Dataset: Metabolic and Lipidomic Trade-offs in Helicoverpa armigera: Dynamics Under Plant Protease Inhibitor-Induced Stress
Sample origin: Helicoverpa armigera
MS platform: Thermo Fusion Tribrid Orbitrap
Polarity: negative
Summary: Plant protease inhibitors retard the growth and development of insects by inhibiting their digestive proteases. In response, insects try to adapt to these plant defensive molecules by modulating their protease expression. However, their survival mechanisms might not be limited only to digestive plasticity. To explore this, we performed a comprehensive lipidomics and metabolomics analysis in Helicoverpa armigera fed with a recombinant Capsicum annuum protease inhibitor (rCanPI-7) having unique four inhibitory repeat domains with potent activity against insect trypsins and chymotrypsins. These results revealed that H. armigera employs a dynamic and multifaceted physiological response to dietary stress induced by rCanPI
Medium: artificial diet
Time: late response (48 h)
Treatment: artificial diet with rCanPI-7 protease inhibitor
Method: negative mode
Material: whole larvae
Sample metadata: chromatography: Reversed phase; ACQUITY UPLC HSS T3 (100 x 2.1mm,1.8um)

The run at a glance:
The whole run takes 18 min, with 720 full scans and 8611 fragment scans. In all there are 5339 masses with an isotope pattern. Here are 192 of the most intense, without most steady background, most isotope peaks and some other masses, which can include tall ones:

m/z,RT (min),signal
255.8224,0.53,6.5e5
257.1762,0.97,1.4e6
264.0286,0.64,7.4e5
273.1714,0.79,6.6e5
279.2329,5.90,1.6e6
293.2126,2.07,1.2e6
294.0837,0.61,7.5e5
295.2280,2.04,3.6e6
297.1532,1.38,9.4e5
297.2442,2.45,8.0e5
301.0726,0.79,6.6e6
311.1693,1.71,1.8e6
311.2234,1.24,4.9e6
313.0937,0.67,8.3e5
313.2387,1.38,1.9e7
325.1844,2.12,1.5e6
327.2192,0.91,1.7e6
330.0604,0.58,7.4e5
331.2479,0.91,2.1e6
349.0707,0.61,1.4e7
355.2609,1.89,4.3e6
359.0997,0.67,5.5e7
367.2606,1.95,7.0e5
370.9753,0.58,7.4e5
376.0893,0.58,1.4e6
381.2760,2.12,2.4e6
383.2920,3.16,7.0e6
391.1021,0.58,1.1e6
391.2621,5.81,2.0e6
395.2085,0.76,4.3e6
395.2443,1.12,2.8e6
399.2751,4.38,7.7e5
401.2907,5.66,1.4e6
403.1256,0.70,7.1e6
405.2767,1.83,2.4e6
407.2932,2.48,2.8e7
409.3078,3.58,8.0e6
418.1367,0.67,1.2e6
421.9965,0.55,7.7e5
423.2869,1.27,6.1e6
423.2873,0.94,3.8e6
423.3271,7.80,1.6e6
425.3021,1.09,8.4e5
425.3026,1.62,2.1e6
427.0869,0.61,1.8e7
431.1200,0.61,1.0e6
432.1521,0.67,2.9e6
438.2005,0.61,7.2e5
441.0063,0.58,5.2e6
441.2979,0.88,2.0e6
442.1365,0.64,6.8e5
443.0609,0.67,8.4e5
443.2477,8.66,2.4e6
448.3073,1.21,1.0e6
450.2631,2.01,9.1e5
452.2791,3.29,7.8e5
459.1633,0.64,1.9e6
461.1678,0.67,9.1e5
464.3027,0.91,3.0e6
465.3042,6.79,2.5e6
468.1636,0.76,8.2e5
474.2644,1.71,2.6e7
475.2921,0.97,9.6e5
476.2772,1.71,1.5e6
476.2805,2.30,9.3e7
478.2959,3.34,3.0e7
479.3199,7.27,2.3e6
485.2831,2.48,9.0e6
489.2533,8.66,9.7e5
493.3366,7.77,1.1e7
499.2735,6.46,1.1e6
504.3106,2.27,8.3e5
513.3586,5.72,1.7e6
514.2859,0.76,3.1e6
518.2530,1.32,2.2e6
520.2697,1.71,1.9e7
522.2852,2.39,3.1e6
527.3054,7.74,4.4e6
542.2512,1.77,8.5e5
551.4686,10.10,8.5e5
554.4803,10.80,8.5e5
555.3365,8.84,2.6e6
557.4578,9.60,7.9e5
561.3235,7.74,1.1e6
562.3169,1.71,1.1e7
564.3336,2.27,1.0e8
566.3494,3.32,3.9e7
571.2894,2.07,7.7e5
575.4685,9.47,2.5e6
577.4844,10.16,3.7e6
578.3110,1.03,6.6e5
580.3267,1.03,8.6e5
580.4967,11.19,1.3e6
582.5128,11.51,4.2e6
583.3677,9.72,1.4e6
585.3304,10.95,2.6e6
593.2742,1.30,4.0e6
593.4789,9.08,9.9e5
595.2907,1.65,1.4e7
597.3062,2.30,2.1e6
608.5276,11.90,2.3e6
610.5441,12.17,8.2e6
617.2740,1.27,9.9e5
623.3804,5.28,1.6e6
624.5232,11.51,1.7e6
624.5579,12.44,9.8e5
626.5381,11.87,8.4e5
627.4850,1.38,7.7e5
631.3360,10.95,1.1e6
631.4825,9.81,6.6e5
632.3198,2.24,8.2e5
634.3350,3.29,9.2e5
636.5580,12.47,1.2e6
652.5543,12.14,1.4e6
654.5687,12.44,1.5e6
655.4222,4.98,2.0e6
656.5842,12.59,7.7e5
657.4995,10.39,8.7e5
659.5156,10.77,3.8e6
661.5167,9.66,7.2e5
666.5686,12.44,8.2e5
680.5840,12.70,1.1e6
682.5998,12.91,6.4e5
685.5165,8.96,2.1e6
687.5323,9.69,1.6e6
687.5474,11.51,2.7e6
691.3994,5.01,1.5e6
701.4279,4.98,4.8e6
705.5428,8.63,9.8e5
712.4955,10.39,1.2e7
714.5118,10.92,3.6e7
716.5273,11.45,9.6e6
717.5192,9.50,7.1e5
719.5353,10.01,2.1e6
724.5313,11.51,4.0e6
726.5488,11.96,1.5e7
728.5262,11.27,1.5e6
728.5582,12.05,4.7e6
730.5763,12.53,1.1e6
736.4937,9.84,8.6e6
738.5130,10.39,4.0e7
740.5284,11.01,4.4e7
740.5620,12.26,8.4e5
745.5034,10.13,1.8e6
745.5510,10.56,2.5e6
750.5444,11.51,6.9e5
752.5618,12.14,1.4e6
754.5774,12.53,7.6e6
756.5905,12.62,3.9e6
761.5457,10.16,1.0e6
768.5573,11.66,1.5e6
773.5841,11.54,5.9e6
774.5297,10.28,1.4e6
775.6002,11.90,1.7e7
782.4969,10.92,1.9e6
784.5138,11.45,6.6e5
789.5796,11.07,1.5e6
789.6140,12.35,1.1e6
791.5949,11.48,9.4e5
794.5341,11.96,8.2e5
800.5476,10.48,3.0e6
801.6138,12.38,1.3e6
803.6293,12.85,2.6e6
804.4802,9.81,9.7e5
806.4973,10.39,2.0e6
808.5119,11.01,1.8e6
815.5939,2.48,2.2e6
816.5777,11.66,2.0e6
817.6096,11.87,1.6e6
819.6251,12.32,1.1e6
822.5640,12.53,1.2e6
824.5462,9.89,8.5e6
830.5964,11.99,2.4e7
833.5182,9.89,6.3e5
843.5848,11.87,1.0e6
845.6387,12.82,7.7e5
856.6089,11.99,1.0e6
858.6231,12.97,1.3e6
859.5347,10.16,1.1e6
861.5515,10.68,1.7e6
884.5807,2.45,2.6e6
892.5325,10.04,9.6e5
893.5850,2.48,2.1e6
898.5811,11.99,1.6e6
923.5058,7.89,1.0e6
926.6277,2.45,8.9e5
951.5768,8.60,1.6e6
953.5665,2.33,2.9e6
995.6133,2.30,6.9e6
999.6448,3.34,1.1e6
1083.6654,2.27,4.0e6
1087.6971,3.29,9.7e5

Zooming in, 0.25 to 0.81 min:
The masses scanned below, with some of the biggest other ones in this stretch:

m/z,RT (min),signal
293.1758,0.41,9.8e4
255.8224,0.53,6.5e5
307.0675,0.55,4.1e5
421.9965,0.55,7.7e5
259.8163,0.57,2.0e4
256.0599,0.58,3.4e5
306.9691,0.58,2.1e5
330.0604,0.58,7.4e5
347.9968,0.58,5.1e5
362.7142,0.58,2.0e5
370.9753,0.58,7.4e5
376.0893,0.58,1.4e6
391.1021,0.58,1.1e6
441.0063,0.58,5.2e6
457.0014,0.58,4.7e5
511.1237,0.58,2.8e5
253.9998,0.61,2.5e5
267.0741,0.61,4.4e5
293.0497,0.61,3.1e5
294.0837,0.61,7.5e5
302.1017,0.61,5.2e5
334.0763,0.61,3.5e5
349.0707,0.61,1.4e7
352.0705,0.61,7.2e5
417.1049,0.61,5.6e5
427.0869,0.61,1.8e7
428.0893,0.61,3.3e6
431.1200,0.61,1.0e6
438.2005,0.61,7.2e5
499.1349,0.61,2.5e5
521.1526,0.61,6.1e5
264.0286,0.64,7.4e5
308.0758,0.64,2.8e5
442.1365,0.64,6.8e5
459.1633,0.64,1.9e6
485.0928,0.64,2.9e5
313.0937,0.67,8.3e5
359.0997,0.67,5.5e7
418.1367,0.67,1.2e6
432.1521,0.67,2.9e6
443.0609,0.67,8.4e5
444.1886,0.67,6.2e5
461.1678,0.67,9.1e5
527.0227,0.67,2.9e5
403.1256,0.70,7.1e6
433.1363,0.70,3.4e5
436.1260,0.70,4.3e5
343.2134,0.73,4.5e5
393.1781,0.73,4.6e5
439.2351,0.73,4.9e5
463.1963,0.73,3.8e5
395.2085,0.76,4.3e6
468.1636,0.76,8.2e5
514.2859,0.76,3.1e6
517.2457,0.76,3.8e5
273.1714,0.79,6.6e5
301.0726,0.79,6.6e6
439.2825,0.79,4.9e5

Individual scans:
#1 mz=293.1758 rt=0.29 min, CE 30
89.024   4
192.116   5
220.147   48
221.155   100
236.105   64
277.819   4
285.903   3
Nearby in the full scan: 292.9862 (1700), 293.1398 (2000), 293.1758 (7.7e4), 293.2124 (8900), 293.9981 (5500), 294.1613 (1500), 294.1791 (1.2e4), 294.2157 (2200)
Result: Ion C17H25O4-, likely [M-H]- of C17H26O4; structure open. (p = 0.97).
Ranked candidates for C17H26O4 [M-H]-:
  CC(C)(C)C1=CC(O)(CCC(=O)O)C=C(C(C)(C)C)C1=O: 0.36
  CCOC(=O)C1=CC(O)(C(C)(C)C)C(=O)C(C(C)(C)C)=C1: 0.04
  (3,5-ditert-butyl-4-hydroxyphenyl) 3-hydroxypropanoate, CC(C)(C)c1cc(OC(=O)CCO)cc(C(C)(C)C)c1O: 0.04
  none of these: 0.56
Peak formulas, by exact mass:
  m/z 89.024 C3H5O3-
  m/z 220.147 C14H20O2-•
  m/z 221.155 C14H21O2- (loss of C3H4O2)
  m/z 236.105 C13H16O4-•

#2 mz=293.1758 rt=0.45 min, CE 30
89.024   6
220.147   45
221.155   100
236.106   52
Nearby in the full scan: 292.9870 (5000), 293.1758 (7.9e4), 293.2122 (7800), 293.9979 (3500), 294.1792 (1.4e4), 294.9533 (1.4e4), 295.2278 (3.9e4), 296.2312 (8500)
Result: Ion C17H25O4-, likely [M-H]- of C17H26O4; structure open. (p = 0.97).
Ranked candidates for C17H26O4 [M-H]-:
  CC(C)(C)C1=CC(O)(CCC(=O)O)C=C(C(C)(C)C)C1=O: 0.36
  CCOC(=O)C1=CC(O)(C(C)(C)C)C(=O)C(C(C)(C)C)=C1: 0.04
  (3,5-ditert-butyl-4-hydroxyphenyl) 3-hydroxypropanoate, CC(C)(C)c1cc(OC(=O)CCO)cc(C(C)(C)C)c1O: 0.04
  none of these: 0.56
Peak formulas, by exact mass:
  m/z 89.024 C3H5O3-
  m/z 220.147 C14H20O2-•
  m/z 221.155 C14H21O2- (loss of C3H4O2)
  m/z 236.106 C13H16O4-•

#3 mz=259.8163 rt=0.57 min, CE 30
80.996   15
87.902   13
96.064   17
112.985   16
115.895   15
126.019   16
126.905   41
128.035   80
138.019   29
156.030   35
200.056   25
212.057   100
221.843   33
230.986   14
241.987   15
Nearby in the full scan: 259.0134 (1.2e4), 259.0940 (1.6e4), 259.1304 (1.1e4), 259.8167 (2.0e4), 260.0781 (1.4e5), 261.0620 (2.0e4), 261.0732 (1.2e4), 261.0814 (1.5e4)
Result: Reads as inorganic or metal-containing ion. This scan alone may not settle the call. (p = 0.78) The spectrum may be mixed.

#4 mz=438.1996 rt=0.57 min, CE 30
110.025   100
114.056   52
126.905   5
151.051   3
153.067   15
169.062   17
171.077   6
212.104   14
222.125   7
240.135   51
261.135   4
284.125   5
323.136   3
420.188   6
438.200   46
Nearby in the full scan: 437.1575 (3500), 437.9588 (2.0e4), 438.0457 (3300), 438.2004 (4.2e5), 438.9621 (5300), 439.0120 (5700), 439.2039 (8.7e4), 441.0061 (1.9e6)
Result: Ion C19H28N5O7-, likely [M-H]- of C19H29N5O7; structure open. (p = 0.80).
Peak formulas, by exact mass:
  m/z 110.025 C5H4NO2-
  m/z 114.056 C5H8NO2-
  m/z 153.067 C7H9N2O2-
  m/z 169.062 C7H9N2O3-
  m/z 171.077 C7H11N2O3-
  m/z 212.104 C9H14N3O3-
  m/z 222.125 C11H16N3O2-
  m/z 240.135 C11H18N3O3- (loss of C8H10N2O4)
  m/z 284.125 C12H18N3O5- (loss of C7H10N2O2)
  m/z 420.188 C19H26N5O6- (loss of H2O)
  m/z 438.200 C19H28N5O7- precursor

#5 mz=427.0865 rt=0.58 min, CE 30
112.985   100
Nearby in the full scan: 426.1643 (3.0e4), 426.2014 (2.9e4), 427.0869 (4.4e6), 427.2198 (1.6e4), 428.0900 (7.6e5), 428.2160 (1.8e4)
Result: Composition C16H20NaO12-; not identified further. This ion alone may not settle the call. (p = 0.96).
Peak formulas, by exact mass:
  m/z 112.985 C2H2NaO4-

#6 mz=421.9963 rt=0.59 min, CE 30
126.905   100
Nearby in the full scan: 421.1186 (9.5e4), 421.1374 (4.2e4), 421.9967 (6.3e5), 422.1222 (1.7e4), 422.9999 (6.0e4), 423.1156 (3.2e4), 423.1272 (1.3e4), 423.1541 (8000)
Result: Reads as inorganic or metal-containing ion. (p = 0.80)

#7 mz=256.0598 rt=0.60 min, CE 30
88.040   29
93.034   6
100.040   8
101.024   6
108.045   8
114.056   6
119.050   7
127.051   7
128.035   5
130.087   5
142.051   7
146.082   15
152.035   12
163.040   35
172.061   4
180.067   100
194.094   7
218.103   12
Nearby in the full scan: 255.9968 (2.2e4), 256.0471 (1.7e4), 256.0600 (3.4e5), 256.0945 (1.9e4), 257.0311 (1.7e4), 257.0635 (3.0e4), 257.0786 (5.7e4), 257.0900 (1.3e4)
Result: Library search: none. No formula scored well.

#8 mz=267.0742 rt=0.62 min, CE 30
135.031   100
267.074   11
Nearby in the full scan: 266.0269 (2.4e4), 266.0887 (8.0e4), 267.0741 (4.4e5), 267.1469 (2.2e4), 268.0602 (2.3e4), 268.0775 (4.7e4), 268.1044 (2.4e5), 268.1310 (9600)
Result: Tentatively Inosine, O=c1nc[nH]c2c1ncn2C1OC(CO)C(O)C1O or a related isomer (C10H12N4O5, [M-H]-). (p = 0.52).
Ranked candidates for C10H12N4O5 [M-H]-:
  Inosine, O=c1nc[nH]c2c1ncn2C1OC(CO)C(O)C1O: 0.36
  Allopurinol riboside, OCC1OC(n2ncc3c(O)ncnc32)C(O)C1O: 0.09
  none of these: 0.55
Peak formulas, by exact mass:
  m/z 135.031 C5H3N4O- (loss of C5H8O4)
  m/z 267.074 C10H11N4O5- precursor

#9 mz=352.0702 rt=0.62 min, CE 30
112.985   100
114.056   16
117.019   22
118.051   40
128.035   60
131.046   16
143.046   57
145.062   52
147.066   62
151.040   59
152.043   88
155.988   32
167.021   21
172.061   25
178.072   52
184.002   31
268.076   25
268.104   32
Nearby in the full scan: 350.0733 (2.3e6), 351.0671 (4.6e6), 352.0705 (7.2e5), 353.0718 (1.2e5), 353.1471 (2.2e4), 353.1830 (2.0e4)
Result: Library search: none. No formula scored well.

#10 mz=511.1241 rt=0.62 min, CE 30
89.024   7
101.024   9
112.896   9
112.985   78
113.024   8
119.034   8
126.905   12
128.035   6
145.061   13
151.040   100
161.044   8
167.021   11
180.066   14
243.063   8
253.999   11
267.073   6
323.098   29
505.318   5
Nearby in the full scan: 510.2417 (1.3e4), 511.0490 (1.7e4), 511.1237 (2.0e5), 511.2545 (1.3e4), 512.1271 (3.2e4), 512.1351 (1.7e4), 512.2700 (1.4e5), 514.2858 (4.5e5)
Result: Tentative composition C20H28ClO13-. This ion alone may not settle the call. (p = 0.82).
Peak formulas, by exact mass:
  m/z 89.024 C3H5O3-
  m/z 101.024 C4H5O3-
  m/z 113.024 C5H5O3-
  m/z 119.034 C4H7O4-
  m/z 151.040 C8H7O3-
  m/z 161.044 C6H9O5-
  m/z 167.021 C4H7O7-
  m/z 243.063 C8H16ClO6-
  m/z 253.999 C11H7ClO5-•
  m/z 267.073 C9H15O9-
  m/z 323.098 C12H19O10- (loss of C8H9ClO3)

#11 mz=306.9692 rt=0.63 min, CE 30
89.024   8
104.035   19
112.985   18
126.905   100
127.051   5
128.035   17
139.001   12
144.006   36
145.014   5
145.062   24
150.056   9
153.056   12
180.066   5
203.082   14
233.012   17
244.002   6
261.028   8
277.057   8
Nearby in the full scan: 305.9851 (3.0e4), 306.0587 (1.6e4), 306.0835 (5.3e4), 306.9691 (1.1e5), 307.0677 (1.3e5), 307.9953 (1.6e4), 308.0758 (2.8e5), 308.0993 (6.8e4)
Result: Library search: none. No formula scored well. Precursor loses C6H12O6 to 126.905. The spectrum may be mixed.

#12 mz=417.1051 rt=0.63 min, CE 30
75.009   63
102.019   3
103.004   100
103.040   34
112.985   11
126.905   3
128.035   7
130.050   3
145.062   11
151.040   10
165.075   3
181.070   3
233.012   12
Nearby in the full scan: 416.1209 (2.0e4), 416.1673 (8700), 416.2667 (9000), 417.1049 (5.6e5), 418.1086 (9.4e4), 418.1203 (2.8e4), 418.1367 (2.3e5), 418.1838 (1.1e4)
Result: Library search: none. Ranked ion formulas (unconfirmed): C18H17N4O8-, score 0.14.

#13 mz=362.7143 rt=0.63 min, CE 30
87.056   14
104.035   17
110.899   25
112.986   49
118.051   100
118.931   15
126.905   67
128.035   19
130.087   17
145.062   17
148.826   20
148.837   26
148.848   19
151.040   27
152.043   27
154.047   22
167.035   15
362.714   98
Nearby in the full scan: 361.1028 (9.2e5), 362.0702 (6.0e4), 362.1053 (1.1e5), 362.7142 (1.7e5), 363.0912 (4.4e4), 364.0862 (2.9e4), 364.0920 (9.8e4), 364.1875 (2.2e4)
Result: Reads as inorganic or metal-containing ion. This scan alone may not settle the call. (p = 0.78)

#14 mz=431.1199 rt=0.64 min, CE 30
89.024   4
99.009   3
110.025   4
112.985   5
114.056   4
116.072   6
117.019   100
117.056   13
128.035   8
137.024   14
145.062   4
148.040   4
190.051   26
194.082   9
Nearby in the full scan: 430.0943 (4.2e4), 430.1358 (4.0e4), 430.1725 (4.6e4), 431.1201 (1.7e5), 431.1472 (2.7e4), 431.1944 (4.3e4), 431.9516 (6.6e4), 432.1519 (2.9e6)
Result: Tentative composition C18H23O12-. (p = 0.80).
Peak formulas, by exact mass:
  m/z 89.024 C3H5O3-
  m/z 117.019 C4H5O4-
  m/z 117.056 C5H9O3-
  m/z 137.024 C7H5O3-

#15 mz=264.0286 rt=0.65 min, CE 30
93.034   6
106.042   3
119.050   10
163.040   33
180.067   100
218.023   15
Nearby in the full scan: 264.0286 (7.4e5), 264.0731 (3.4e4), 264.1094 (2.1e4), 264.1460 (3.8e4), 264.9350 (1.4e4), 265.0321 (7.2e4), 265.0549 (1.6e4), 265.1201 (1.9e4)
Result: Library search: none. Ranked ion formulas (unconfirmed): C9H11ClNO6-, score 0.43. Precursor loses CH2O2 to 218.023.

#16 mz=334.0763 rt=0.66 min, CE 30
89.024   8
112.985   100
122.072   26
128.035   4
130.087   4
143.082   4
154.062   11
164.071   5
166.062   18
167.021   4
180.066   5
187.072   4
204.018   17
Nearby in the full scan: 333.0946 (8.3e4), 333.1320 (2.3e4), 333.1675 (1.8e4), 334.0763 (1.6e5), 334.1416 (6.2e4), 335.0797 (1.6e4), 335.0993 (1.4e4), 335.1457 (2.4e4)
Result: Tentative composition C10H17NNaO10-. This ion alone may not settle the call. (p = 0.83).
Peak formulas, by exact mass:
  m/z 89.024 C3H5O3-
  m/z 112.985 C2H2NaO4-
  m/z 128.035 C5H6NO3-
  m/z 164.071 C9H10NO2-
  m/z 180.066 C9H10NO3-

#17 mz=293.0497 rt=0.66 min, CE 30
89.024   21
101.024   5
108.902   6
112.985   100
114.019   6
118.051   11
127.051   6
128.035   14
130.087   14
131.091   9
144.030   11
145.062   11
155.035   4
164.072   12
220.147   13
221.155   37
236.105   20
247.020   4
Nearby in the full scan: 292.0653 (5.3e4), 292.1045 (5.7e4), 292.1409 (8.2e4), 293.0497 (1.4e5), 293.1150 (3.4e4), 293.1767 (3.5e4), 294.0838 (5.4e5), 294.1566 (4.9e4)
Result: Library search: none. No formula scored well. Precursor loses C6H12O6 to 112.985. The spectrum may be mixed.

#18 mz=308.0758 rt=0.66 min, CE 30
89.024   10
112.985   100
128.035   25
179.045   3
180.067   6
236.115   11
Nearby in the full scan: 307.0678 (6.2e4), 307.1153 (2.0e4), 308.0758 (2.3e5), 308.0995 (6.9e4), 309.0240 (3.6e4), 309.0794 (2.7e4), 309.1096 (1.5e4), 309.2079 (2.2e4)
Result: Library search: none. No formula scored well.

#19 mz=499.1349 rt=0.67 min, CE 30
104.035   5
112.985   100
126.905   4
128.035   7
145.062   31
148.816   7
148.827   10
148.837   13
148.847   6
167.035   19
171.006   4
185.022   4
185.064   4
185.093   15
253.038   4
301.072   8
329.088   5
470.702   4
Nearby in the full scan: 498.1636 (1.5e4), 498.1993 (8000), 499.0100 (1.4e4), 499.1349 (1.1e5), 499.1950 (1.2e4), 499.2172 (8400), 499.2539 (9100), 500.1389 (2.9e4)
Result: Ion C22H22F3N2O8-, likely [M+CF3COO]- of C20H22N2O6; structure open. This ion alone may not settle the call. (p = 0.75).
Peak formulas, by exact mass:
  m/z 104.035 C3H6NO3-
  m/z 112.985 C2F3O2-
  m/z 128.035 C5H6NO3-
  m/z 145.062 C5H9N2O3-
  m/z 167.035 C8H7O4-

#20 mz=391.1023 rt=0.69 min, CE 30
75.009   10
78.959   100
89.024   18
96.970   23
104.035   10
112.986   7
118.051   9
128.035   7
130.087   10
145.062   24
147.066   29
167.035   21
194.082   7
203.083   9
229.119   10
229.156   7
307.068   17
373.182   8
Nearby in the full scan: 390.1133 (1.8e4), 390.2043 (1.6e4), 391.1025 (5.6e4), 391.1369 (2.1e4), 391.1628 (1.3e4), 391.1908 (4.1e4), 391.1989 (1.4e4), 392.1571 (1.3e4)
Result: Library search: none. Ranked ion formulas (unconfirmed): C13H20N4O8P-, score 0.33. The spectrum may be mixed.

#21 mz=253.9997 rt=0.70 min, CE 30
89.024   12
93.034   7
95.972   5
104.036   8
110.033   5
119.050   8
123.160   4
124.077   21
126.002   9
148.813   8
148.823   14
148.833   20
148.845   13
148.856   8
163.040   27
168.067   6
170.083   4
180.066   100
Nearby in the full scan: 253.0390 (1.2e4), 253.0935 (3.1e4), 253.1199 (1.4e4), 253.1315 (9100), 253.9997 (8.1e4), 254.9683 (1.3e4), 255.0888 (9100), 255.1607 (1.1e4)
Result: Elutes with scan 10, which has this ion among its fragments, so it may be a piece broken off in the ion source. Without that clue: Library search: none. No formula scored well.

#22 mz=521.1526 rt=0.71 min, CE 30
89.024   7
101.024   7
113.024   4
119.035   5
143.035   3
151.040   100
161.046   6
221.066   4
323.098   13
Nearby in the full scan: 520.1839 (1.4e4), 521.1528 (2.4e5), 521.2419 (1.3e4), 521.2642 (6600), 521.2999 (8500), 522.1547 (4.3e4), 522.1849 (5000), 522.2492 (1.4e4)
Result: Composition C21H29O15-; not identified further. (p = 1.00).
Peak formulas, by exact mass:
  m/z 89.024 C3H5O3-
  m/z 101.024 C4H5O3-
  m/z 113.024 C5H5O3-
  m/z 119.035 C4H7O4-
  m/z 151.040 C8H7O3-
  m/z 161.046 C6H9O5-
  m/z 323.098 C12H19O10- (loss of C9H10O5)

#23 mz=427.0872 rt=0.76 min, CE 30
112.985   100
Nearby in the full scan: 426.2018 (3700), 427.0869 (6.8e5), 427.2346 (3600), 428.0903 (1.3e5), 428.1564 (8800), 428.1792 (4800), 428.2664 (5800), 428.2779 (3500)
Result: Tentative composition C16H20NaO12-. This ion alone may not settle the call. (p = 0.86).
Peak formulas, by exact mass:
  m/z 112.985 C2H2NaO4-

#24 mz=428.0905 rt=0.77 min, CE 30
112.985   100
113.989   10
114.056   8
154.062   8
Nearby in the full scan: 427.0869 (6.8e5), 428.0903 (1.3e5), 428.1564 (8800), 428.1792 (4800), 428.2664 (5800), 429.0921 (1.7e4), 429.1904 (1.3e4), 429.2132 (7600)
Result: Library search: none. No formula scored well.

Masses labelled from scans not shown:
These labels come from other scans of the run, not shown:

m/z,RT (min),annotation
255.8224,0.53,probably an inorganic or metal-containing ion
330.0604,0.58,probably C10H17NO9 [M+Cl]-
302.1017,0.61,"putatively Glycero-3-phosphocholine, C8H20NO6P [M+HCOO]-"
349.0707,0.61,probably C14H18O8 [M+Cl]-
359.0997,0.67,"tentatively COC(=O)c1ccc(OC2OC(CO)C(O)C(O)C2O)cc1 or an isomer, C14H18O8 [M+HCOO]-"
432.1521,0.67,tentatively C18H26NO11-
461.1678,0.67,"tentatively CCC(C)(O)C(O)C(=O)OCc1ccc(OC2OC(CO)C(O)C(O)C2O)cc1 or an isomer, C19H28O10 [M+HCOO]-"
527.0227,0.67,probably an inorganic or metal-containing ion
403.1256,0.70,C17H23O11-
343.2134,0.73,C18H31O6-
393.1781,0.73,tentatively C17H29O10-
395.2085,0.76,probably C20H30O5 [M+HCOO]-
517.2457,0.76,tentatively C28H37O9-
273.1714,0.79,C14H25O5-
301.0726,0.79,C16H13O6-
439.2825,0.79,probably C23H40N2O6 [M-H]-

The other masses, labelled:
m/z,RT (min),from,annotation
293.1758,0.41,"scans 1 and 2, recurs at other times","probably C17H26O4 [M-H]- (perhaps background, or a peak's tail)"
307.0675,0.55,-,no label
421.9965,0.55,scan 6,probably an inorganic or metal-containing ion
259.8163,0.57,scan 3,probably an inorganic or metal-containing ion
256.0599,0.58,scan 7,no label
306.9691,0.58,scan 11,no label
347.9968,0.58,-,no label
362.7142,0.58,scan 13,probably an inorganic or metal-containing ion
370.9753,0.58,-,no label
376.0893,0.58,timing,probably [M+NO3]- of the molecule that gives 349.0707 (C14H18O8)
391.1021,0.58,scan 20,no label
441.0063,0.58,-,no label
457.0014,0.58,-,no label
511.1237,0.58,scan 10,tentatively C20H28ClO13-
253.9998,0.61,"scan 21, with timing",probably an in-source fragment of the molecule that gives 511.1237 (tentatively C20H28ClO13-)
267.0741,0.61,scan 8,"tentatively Inosine or an isomer, C10H12N4O5 [M-H]-"
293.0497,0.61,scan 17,no label
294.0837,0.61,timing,probably [M-H]- of the molecule that gives 330.0604 (C10H17NO9)
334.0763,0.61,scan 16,tentatively C10H17NNaO10-
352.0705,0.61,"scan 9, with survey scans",probably an isotope peak of 349.0707
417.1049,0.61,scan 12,no label
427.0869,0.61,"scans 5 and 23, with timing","probably C16H20NaO12-, though it may just be [M+CF3COO]- of the molecule that gives 349.0707 (C14H18O8)"
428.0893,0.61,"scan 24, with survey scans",probably an isotope peak of 427.0869
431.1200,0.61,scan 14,tentatively C18H23O12-
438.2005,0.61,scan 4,probably C19H29N5O7 [M-H]-
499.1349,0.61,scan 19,probably C20H22N2O6 [M+CF3COO]-
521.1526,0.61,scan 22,C21H29O15-
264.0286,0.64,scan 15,no label
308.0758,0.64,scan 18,no label
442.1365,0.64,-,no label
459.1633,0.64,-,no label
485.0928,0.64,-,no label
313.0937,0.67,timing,probably [M-H]- of the molecule that gives 359.0997 (tentatively COC(=O)c1ccc(OC2OC(CO)C(O)C(O)C2O)cc1 or an isomer)
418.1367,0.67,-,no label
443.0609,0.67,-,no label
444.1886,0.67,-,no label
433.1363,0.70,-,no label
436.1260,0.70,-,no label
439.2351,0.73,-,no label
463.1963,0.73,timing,probably [M+HCOO+HCOONa]- of the molecule that gives 395.2085 (C20H30O5)
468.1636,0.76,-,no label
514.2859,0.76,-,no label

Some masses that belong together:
- At 0.58 min, 2 masses probably come from one molecule, C10H17NO9: 330.0604 [M+Cl]- and 294.0837 [M-H]-.
- At 0.61 min, 2 masses probably come from one molecule, C14H18O8: 349.0707 [M+Cl]- and 376.0893 [M+NO3]-.
- At 0.67 min, 2 masses probably come from one molecule, tentatively COC(=O)c1ccc(OC2OC(CO)C(O)C(O)C2O)cc1 or an isomer (C14H18O8): 359.0997 [M+HCOO]- and 313.0937 [M-H]-.
- At 0.76 min, 2 masses probably come from one molecule, C20H30O5: 395.2085 [M+HCOO]- and 463.1963 [M+HCOO+HCOONa]-.